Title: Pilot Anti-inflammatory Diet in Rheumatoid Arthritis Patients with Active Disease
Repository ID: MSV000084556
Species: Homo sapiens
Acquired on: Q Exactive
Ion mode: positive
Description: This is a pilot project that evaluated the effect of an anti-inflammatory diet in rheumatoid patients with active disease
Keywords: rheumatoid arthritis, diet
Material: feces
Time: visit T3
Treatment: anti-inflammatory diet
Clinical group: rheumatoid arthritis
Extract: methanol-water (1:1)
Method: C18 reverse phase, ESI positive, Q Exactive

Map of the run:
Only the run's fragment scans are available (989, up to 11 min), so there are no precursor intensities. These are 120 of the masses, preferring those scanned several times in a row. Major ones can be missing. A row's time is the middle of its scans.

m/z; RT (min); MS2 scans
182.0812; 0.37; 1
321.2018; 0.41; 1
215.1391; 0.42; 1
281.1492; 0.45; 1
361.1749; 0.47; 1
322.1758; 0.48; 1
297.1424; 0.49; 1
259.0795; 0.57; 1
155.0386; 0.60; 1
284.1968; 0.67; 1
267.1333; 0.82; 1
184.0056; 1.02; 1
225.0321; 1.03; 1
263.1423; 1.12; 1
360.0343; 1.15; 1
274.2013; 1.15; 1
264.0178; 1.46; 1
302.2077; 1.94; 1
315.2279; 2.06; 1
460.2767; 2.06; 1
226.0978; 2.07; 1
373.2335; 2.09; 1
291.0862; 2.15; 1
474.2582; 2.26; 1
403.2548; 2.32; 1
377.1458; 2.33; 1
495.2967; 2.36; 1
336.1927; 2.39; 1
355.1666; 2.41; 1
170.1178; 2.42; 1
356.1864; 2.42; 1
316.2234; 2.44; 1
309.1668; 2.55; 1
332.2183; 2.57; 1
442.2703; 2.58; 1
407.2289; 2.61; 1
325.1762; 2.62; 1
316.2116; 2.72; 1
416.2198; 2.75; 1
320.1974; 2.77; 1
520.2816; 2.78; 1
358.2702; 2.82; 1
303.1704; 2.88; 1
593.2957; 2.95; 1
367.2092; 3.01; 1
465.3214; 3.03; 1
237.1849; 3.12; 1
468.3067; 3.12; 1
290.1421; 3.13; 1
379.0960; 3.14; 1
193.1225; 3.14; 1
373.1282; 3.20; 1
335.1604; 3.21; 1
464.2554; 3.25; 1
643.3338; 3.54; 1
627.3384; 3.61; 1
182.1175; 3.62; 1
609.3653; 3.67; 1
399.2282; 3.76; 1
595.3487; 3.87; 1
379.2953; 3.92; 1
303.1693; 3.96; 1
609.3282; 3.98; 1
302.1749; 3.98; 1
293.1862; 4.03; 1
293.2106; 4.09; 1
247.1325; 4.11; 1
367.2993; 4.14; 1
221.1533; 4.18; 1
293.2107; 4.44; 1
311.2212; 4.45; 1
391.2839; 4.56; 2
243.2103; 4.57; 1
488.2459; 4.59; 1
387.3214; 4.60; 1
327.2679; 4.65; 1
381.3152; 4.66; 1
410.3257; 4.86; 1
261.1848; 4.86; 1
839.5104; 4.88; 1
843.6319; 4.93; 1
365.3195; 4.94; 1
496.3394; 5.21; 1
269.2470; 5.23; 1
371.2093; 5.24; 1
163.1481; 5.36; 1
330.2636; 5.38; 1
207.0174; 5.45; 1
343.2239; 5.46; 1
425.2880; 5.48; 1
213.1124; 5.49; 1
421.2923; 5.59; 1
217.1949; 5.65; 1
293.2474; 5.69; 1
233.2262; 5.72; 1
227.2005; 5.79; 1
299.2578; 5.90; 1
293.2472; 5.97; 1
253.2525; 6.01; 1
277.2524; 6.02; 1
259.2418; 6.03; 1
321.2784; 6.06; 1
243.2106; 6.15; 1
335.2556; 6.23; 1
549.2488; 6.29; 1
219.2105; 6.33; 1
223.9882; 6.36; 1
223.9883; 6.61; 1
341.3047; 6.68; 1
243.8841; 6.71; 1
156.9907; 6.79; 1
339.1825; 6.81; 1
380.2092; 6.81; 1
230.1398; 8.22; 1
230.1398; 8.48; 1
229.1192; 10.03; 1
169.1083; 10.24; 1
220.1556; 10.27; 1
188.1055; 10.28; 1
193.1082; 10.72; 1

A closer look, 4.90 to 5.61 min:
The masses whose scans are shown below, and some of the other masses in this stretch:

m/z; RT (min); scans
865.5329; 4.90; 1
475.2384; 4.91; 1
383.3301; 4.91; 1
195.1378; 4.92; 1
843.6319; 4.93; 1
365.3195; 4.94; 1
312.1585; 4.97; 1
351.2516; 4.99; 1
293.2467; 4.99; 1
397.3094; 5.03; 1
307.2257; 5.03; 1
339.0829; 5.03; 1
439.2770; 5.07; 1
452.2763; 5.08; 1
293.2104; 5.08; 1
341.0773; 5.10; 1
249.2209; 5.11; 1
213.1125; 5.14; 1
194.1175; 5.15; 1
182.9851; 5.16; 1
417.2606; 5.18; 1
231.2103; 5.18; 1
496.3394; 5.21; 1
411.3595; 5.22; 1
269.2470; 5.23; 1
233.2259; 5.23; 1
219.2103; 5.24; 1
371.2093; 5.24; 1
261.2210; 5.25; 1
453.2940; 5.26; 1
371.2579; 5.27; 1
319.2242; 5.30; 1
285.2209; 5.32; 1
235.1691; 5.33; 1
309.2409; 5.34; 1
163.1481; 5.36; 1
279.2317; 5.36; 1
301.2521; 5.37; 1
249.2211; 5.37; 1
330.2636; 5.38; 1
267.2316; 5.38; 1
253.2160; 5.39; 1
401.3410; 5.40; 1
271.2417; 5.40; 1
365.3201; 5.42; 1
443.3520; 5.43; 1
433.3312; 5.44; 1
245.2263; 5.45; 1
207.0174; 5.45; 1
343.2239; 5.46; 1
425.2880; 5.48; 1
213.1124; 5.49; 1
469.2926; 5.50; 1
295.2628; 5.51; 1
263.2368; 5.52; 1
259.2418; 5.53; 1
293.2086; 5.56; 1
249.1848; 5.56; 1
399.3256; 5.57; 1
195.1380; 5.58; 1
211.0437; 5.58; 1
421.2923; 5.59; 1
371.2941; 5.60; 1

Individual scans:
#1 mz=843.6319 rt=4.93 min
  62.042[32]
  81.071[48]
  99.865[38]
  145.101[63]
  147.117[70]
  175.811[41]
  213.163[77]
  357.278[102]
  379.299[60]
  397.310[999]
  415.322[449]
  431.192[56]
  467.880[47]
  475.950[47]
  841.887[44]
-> Small ions: 147.117 C11H15+, 145.101 C11H13+.

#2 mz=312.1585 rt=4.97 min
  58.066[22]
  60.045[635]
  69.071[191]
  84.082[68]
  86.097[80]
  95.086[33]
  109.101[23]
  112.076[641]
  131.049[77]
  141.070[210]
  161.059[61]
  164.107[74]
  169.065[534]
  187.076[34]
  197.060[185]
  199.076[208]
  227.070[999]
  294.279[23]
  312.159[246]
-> [M+H]+ of C19H21NO3; best candidate, uncertain: Piperettine, O=C(C=CC=CC=Cc1ccc2c(c1)OCO2)N1CCCCC1.
Annotated peaks:
  312.159 precursor
  227.070 C14H11O3+
  199.076 C13H11O2+
  197.060 C13H9O2+
  169.065 C12H9O+
  164.107 C10H14NO+
  161.059 C10H9O2+
  141.070 C11H9+
  131.049 C9H7O+
  112.076 C6H10NO+
  86.097 C5H12N+
  84.082 C5H10N+
  69.071 C5H9+
  60.045 C2H6NO+
Candidates for C19H21NO3 [M+H]+, with the chance of each:
  Piperettine, O=C(C=CC=CC=Cc1ccc2c(c1)OCO2)N1CCCCC1 (0.54)
  none of these (0.46)

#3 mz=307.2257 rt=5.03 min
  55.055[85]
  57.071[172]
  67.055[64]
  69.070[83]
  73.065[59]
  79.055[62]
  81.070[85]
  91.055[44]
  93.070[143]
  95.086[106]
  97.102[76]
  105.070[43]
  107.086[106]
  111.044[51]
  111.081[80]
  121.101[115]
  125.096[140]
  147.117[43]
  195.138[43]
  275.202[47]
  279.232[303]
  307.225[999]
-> Neutral losses: CO to 279.232. Small ions: 147.117 C11H15+, 125.096 C8H13O+, 121.101 C9H13+, 111.081 C7H11O+, 111.044 C6H7O2+, 107.086 C8H11+, 105.070 C8H9+, 97.102 C7H13+, 95.086 C7H11+, 93.070 C7H9+, 91.055 C7H7+, 81.070 C6H9+, 73.065 C4H9O+, 69.070 C5H9+, 67.055 C5H7+, 55.055 C4H7+.

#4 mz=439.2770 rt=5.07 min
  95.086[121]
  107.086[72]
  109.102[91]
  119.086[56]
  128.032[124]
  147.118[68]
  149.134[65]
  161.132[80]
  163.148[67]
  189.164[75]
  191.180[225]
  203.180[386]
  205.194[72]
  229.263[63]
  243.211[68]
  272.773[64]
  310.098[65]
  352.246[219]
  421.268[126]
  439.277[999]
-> C21H40N2NaO6+; most likely C21H40N2O6 as [M+Na]+. No structure assigned. This scan alone may not settle the call.
Annotated peaks:
  439.277 precursor
  421.268 C21H38N2NaO5+
  352.246 C18H35NNaO4+
  243.211 C18H27+
  203.180 C15H23+
  191.180 C14H23+
  189.164 C14H21+
  163.148 C12H19+
  161.132 C12H17+
  149.134 C11H17+
  147.118 C11H15+
  128.032 C3H7NNaO3+
  119.086 C9H11+
  109.102 C8H13+
  107.086 C8H11+
  95.086 C7H11+
Candidates for C21H40N2O6 [M+Na]+, with the chance of each:
  CCCCCCCCCCCCCC(O)CC(=O)NCC(=O)NC(CO)C(=O)O (in silico) (0.07)
  CC(C)CCCCCCCCCCC(O)CC(=O)NCC(=O)NC(CO)C(=O)O (in silico) (0.06)
  none of these (0.87)

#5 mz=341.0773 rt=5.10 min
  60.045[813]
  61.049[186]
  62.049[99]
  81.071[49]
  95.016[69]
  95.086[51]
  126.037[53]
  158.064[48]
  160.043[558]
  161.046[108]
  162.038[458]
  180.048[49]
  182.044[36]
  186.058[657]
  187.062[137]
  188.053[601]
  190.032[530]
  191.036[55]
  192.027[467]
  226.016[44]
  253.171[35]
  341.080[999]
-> Small ions: 95.086 C7H11+, 60.045 C2H6NO+.

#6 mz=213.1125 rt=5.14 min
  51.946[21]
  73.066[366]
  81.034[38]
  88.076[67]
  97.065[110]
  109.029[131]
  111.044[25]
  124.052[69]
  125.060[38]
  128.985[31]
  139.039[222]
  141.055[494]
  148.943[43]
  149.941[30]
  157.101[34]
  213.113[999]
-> C11H17O4+; most likely C11H16O4 as [M+H]+. No structure assigned.
Annotated peaks:
  213.113 precursor
  141.055 C7H9O3+
  139.039 C7H7O3+
  125.060 C7H9O2+
  124.052 C7H8O2+•
  111.044 C6H7O2+
  109.029 C6H5O2+
  97.065 C6H9O+
  81.034 C5H5O+
  73.066 C4H9O+

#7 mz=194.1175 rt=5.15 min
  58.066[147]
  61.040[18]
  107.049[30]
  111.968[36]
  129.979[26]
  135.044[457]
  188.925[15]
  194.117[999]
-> [M]+ of C11H16NO2; best candidate, uncertain: (4-carboxyphenyl)methyl-trimethylazanium, C[N+](C)(C)Cc1ccc(C(=O)O)cc1.
Annotated peaks:
  194.117 precursor
  135.044 C8H7O2+
  107.049 C7H7O+
  58.066 C3H8N+
Candidates for C11H16NO2 [M]+, with the chance of each:
  (4-carboxyphenyl)methyl-trimethylazanium, C[N+](C)(C)Cc1ccc(C(=O)O)cc1 (0.58)
  (3-carboxyphenyl)methyl-trimethylazanium, C[N+](C)(C)Cc1cccc(C(=O)O)c1 (0.06)
  none of these (0.36)

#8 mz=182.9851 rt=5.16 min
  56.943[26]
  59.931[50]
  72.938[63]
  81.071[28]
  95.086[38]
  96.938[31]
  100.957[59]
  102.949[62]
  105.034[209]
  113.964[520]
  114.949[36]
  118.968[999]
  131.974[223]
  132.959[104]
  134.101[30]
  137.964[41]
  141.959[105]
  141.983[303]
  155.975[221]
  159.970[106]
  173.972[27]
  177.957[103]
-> Likely inorganic or metal-containing ion.

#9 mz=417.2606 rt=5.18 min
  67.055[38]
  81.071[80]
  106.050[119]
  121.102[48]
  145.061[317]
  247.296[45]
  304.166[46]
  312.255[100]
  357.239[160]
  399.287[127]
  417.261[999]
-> C23H38NaO5+; most likely C23H38O5 as [M+Na]+. No structure assigned.

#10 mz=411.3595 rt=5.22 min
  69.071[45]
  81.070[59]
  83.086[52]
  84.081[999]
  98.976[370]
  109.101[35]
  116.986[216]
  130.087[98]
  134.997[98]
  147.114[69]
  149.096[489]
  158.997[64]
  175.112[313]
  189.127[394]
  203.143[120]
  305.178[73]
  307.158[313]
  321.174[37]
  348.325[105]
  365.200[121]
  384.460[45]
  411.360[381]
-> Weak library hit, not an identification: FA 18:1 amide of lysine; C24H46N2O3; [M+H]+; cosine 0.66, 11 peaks. Candidate ion formulas, none certain: C24H47N2O3+, score 0.15. Small ions: 147.114 C6H15N2O2+, 130.087 C6H12NO2+, 84.081 C5H10N+, 83.086 C6H11+, 81.070 C6H9+. Commonly read as 84.081 (lysine or pipecolate immonium), though other structures fit.

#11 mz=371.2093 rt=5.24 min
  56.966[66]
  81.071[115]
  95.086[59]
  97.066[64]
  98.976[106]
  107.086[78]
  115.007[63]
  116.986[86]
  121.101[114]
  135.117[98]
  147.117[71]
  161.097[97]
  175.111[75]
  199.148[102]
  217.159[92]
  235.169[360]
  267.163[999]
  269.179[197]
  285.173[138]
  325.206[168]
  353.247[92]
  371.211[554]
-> Candidate ion formulas, none certain: C18H32N2O4P+, score 0.45. Neutral losses: CH2O2 to 325.206. Small ions: 147.117 C11H15+, 135.117 C10H15+, 121.101 C9H13+, 107.086 C8H11+, 97.066 C6H9O+, 95.086 C7H11+, 81.071 C6H9+.

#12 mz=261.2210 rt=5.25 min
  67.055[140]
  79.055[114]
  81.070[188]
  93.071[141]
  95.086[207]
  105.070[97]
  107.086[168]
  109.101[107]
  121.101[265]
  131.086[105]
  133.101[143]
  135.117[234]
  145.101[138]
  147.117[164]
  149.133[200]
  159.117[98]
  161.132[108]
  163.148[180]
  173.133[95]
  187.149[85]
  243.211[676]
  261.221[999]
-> Tentatively the lipid FA 18:3 (C18H30O2, [M+H-H2O]+).
Annotated peaks:
  261.221 precursor
  243.211 C18H27+
  187.149 C14H19+
  173.133 C13H17+
  163.148 C12H19+
  161.132 C12H17+
  159.117 C12H15+
  149.133 C11H17+
  147.117 C11H15+
  145.101 C11H13+
  135.117 C10H15+
  133.101 C10H13+
  131.086 C10H11+
  121.101 C9H13+
  109.101 C8H13+
  107.086 C8H11+
  105.070 C8H9+
  95.086 C7H11+
  93.071 C7H9+
  81.070 C6H9+
  79.055 C6H7+
  67.055 C5H7+

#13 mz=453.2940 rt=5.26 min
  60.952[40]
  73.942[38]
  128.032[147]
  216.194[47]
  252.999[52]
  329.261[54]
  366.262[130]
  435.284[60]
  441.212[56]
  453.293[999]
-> Ion formula probably C22H42N2NaO6+.
Annotated peaks:
  453.293 precursor
  435.284 C22H40N2NaO5+
  366.262 C19H37NNaO4+
  128.032 C3H7NNaO3+
Candidates for C22H42N2O6 [M+Na]+, with the chance of each:
  N-3-hydroxy-13-methyl-hexadecanoyl glycyl-serine, CC(C)CCCCCCCCCCCC(O)CC(=O)NCC(=O)NC(CO)C(=O)O (0.11)
  none of these (0.89)

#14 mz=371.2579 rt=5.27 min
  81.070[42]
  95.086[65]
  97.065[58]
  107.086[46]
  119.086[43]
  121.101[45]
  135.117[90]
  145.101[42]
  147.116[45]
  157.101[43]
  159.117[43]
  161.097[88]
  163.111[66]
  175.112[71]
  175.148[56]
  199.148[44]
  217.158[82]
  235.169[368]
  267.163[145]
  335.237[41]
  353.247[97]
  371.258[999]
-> Likely 3-oxochola-4,6-dien-24-oate, CC(CCC(=O)O)C1CCC2C3C=CC4=CC(=O)CCC4(C)C3CCC12C (C24H34O3, [M+H]+). Class: Steroids and steroid derivatives.
Annotated peaks:
  371.258 precursor
  335.237 C24H31O+
  235.169 C15H23O2+
  217.158 C15H21O+
  199.148 C15H19+
  175.148 C13H19+
  175.112 C12H15O+
  163.111 C11H15O+
  161.097 C11H13O+
  159.117 C12H15+
  157.101 C12H13+
  147.116 C11H15+
  145.101 C11H13+
  135.117 C10H15+
  121.101 C9H13+
  119.086 C9H11+
  107.086 C8H11+
  97.065 C6H9O+
  95.086 C7H11+
  81.070 C6H9+
Candidates for C24H34O3 [M+H]+, with the chance of each:
  3-oxochola-4,6-dien-24-oate, CC(CCC(=O)O)C1CCC2C3C=CC4=CC(=O)CCC4(C)C3CCC12C (0.83)
  C=CCC1CC2=CC(=O)CCC2(C)C2CCC3(C)C(CC(=O)O)CCC3C12 (0.03)
  none of these (0.14)

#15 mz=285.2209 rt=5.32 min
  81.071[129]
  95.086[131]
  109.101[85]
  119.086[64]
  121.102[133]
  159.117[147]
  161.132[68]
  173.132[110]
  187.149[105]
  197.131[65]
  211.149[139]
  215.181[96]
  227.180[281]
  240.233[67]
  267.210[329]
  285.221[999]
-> Composition C20H29O+; not identified further.
Annotated peaks:
  285.221 precursor
  227.180 C17H23+
  211.149 C16H19+
  187.149 C14H19+
  173.132 C13H17+
  161.132 C12H17+
  159.117 C12H15+
  121.102 C9H13+
  119.086 C9H11+
  109.101 C8H13+
  95.086 C7H11+
  81.071 C6H9+

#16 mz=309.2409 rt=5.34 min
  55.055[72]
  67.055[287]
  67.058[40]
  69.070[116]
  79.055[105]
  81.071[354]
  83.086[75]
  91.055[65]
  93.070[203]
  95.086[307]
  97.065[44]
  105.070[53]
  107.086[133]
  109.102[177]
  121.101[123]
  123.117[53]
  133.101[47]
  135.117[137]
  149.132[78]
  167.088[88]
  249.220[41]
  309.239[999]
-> Neutral losses: C2H4O2 to 249.220. Small ions: 135.117 C10H15+, 123.117 C9H15+, 121.101 C9H13+, 109.102 C8H13+, 107.086 C8H11+, 105.070 C8H9+, 97.065 C6H9O+, 95.086 C7H11+, 93.070 C7H9+, 91.055 C7H7+, 83.086 C6H11+, 81.071 C6H9+, 79.055 C6H7+, 69.070 C5H9+, 67.055 C5H7+, 55.055 C4H7+. Commonly read as 91.055 (benzyl or tropylium), though other structures fit.

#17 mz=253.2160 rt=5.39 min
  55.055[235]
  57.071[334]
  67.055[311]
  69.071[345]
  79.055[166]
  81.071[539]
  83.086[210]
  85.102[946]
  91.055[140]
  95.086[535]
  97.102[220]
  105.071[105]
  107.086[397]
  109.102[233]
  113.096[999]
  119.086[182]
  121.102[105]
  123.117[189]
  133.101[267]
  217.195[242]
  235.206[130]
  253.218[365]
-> [M+H-H2O]+ of C16H30O3; best candidate, uncertain: 10-keto palmitic acid, CCCCCCC(=O)CCCCCCCCC(=O)O.
Annotated peaks:
  253.218 precursor
  235.206 C16H27O+
  217.195 C16H25+
  133.101 C10H13+
  123.117 C9H15+
  121.102 C9H13+
  119.086 C9H11+
  113.096 C7H13O+
  109.102 C8H13+
  107.086 C8H11+
  105.071 C8H9+
  97.102 C7H13+
  95.086 C7H11+
  91.055 C7H7+
  85.102 C6H13+
  83.086 C6H11+
  81.071 C6H9+
  79.055 C6H7+
  69.071 C5H9+
  67.055 C5H7+
  57.071 C4H9+
  55.055 C4H7+
Candidates for C16H30O3 [M+H-H2O]+, with the chance of each:
  10-keto palmitic acid, CCCCCCC(=O)CCCCCCCCC(=O)O (0.58)
  none of these (0.42)

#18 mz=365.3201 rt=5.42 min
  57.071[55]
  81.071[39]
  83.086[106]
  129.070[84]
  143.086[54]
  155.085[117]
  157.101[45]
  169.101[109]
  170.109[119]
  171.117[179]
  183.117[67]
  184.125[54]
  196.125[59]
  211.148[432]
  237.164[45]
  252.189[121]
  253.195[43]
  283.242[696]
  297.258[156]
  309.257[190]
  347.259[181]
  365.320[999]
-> Ion formula probably C27H41+.
Annotated peaks:
  365.320 precursor
  309.257 C23H33+
  297.258 C22H33+
  283.242 C21H31+
  253.195 C19H25+
  252.189 C19H24+•
  237.164 C18H21+
  211.148 C16H19+
  183.117 C14H15+
  171.117 C13H15+
  170.109 C13H14+•
  169.101 C13H13+
  157.101 C12H13+
  155.085 C12H11+
  143.086 C11H11+
  129.070 C10H9+
  83.086 C6H11+
  81.071 C6H9+
  57.071 C4H9+
Candidates, with the chance of each:
  Cc1cc2c(c3c1C(C(C)CCCC(C)C)CC3)CCC1CC(O)CCC21C as [M+H-H2O]+ (0.09)
  Cc1c2c(cc3c1CCC1(C)C3CCC1C(C)CCCC(C)C)C=CCC2 as [M+H]+ (0.05)
  none of these (0.86)

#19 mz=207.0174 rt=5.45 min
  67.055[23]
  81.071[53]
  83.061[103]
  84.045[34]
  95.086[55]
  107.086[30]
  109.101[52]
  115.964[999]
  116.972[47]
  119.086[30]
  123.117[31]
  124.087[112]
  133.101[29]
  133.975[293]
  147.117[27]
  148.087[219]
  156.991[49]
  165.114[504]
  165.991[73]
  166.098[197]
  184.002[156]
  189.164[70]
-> Small ions: 83.061 C4H7N2+.

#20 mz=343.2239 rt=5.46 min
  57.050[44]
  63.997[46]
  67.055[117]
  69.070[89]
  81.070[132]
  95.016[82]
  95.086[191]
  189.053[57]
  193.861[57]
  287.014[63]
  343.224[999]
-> Ion formula probably C20H32NaO3+.
Annotated peaks:
  343.224 precursor
  189.053 C9H10NaO3+
  95.086 C7H11+
  81.070 C6H9+
  69.070 C5H9+
  67.055 C5H7+

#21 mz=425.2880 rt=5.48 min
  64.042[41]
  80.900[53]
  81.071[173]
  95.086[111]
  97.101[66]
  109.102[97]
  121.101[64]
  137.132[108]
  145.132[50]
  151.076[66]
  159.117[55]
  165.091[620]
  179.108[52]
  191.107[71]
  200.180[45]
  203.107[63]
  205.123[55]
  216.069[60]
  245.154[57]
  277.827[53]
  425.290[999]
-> Candidate ion formulas, none certain: C24H41O6+, score 0.16. Small ions: 159.117 C12H15+, 137.132 C10H17+, 121.101 C9H13+, 109.102 C8H13+, 97.101 C7H13+, 95.086 C7H11+, 81.071 C6H9+.

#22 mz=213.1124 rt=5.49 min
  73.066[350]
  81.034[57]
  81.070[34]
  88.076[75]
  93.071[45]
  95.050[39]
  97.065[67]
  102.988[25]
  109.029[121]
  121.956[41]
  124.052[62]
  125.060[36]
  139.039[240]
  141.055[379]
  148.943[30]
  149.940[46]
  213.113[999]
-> C11H17O4+; most likely C11H16O4 as [M+H]+. No structure assigned.
Annotated peaks:
  213.113 precursor
  141.055 C7H9O3+
  139.039 C7H7O3+
  125.060 C7H9O2+
  124.052 C7H8O2+•
  109.029 C6H5O2+
  97.065 C6H9O+
  95.050 C6H7O+
  93.071 C7H9+
  81.070 C6H9+
  81.034 C5H5O+
  73.066 C4H9O+

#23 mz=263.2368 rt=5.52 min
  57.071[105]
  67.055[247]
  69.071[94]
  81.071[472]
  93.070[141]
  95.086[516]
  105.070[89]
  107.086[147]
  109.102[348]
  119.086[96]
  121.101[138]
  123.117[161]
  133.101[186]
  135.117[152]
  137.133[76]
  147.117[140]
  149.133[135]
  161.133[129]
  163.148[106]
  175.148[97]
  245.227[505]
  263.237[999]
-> Composition C18H31O+; not identified further. Class: Fatty Acyls.
Annotated peaks:
  263.237 precursor
  245.227 C18H29+
  175.148 C13H19+
  163.148 C12H19+
  161.133 C12H17+
  149.133 C11H17+
  147.117 C11H15+
  137.133 C10H17+
  135.117 C10H15+
  133.101 C10H13+
  123.117 C9H15+
  121.101 C9H13+
  119.086 C9H11+
  109.102 C8H13+
  107.086 C8H11+
  105.070 C8H9+
  95.086 C7H11+
  93.070 C7H9+
  81.071 C6H9+
  69.071 C5H9+
  67.055 C5H7+
  57.071 C4H9+

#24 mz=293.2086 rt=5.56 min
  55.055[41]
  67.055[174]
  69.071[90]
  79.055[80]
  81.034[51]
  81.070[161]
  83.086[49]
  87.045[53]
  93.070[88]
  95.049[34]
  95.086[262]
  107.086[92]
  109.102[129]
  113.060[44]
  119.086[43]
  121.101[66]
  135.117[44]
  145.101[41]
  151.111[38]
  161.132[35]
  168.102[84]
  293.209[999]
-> Small ions: 113.060 C6H9O2+, 109.102 C8H13+, 95.086 C7H11+, 93.070 C7H9+, 83.086 C6H11+, 81.070 C6H9+, 81.034 C5H5O+, 79.055 C6H7+, 69.071 C5H9+, 67.055 C5H7+.

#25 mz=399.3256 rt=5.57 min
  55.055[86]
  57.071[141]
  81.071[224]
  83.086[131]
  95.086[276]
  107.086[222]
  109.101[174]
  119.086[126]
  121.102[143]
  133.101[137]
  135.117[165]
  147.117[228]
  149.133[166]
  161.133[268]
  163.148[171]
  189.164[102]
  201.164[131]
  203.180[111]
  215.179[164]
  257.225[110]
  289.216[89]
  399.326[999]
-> C27H43O2+; most likely C27H46O4 as [M+H-2H2O]+. No structure assigned.
Annotated peaks:
  399.326 precursor
  289.216 C19H29O2+
  215.179 C16H23+
  203.180 C15H23+
  201.164 C15H21+
  189.164 C14H21+
  163.148 C12H19+
  161.133 C12H17+
  149.133 C11H17+
  147.117 C11H15+
  135.117 C10H15+
  133.101 C10H13+
  121.102 C9H13+
  119.086 C9H11+
  109.101 C8H13+
  107.086 C8H11+
  95.086 C7H11+
  83.086 C6H11+
  81.071 C6H9+
  57.071 C4H9+
  55.055 C4H7+
Candidates, with the chance of each:
  3beta,7beta-Dihydroxy-5beta-cholestan-26-oic acid, CC(CCCC(C)C1CCC2C3C(O)CC4CC(O)CCC4(C)C3CCC12C)C(=O)O as [M+H-2H2O]+ (0.20)
  3-hydroxy-5-cholestenoic acid, CC(CCCC(C)C1CCC2C3CC=C4CC(O)CCC4(C)C3CCC12C)C(=O)O as [M+H-H2O]+ (0.20)
  none of these (0.60)

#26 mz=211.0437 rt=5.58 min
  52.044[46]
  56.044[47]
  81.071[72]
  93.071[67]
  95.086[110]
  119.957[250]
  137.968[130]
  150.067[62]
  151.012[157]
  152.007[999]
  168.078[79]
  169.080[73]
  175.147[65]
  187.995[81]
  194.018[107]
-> Candidate ion formulas, none certain: C6H16BrN2O+, score 0.22. Neutral losses: NH3 to 194.018. Small ions: 93.071 C7H9+, 81.071 C6H9+.

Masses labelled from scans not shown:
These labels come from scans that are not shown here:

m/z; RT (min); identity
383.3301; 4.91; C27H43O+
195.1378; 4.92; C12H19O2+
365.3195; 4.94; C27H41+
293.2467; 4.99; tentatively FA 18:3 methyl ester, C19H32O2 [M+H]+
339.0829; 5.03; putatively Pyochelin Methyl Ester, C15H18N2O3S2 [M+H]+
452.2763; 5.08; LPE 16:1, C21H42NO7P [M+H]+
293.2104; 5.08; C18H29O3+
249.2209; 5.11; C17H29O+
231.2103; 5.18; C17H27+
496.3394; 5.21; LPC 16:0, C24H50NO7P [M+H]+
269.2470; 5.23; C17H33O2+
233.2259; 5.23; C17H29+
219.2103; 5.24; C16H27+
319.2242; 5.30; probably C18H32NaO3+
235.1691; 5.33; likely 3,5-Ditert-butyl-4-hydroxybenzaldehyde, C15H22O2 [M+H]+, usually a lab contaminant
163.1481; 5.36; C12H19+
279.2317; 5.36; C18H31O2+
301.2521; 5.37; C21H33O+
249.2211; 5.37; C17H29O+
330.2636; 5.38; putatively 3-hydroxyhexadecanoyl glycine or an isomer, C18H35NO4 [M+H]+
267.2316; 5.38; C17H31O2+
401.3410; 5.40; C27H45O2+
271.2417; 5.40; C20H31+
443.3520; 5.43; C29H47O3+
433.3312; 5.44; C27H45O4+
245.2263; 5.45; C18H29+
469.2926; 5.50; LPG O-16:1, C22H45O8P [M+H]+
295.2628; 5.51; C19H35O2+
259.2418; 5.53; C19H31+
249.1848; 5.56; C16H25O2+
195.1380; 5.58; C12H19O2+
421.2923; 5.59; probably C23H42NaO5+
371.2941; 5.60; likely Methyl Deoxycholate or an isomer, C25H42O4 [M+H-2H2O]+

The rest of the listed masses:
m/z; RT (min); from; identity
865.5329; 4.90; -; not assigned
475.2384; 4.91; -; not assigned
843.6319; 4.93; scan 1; not assigned
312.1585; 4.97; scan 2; tentatively Piperettine, C19H21NO3 [M+H]+
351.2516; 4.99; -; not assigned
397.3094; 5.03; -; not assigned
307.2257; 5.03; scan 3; not assigned
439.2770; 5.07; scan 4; probably C21H40N2O6 [M+Na]+
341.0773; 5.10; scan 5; not assigned
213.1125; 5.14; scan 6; probably C11H16O4 [M+H]+
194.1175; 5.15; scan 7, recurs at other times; tentatively (4-carboxyphenyl)methyl-trimethylazanium, C11H16NO2 [M]+, usually a lab contaminant (perhaps background, or a peak's tail)
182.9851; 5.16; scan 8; probably an inorganic or metal-containing ion
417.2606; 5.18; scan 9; probably C23H38O5 [M+Na]+
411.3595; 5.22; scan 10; not assigned
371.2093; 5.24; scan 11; not assigned
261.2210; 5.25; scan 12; tentatively FA 18:3, C18H30O2 [M+H-H2O]+
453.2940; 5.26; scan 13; tentatively C22H42N2NaO6+
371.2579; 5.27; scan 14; likely 3-oxochola-4,6-dien-24-oate, C24H34O3 [M+H]+
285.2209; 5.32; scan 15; C20H29O+
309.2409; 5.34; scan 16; not assigned
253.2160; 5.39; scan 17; tentatively 10-keto palmitic acid, C16H30O3 [M+H-H2O]+
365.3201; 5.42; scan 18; tentatively C27H41+
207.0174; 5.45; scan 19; not assigned
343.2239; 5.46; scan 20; tentatively C20H32NaO3+
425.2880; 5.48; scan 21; not assigned
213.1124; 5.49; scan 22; probably C11H16O4 [M+H]+
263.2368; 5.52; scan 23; C18H31O+
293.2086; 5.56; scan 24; not assigned
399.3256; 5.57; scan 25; probably C27H46O4 [M+H-2H2O]+
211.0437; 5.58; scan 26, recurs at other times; not assigned (perhaps background, or a peak's tail)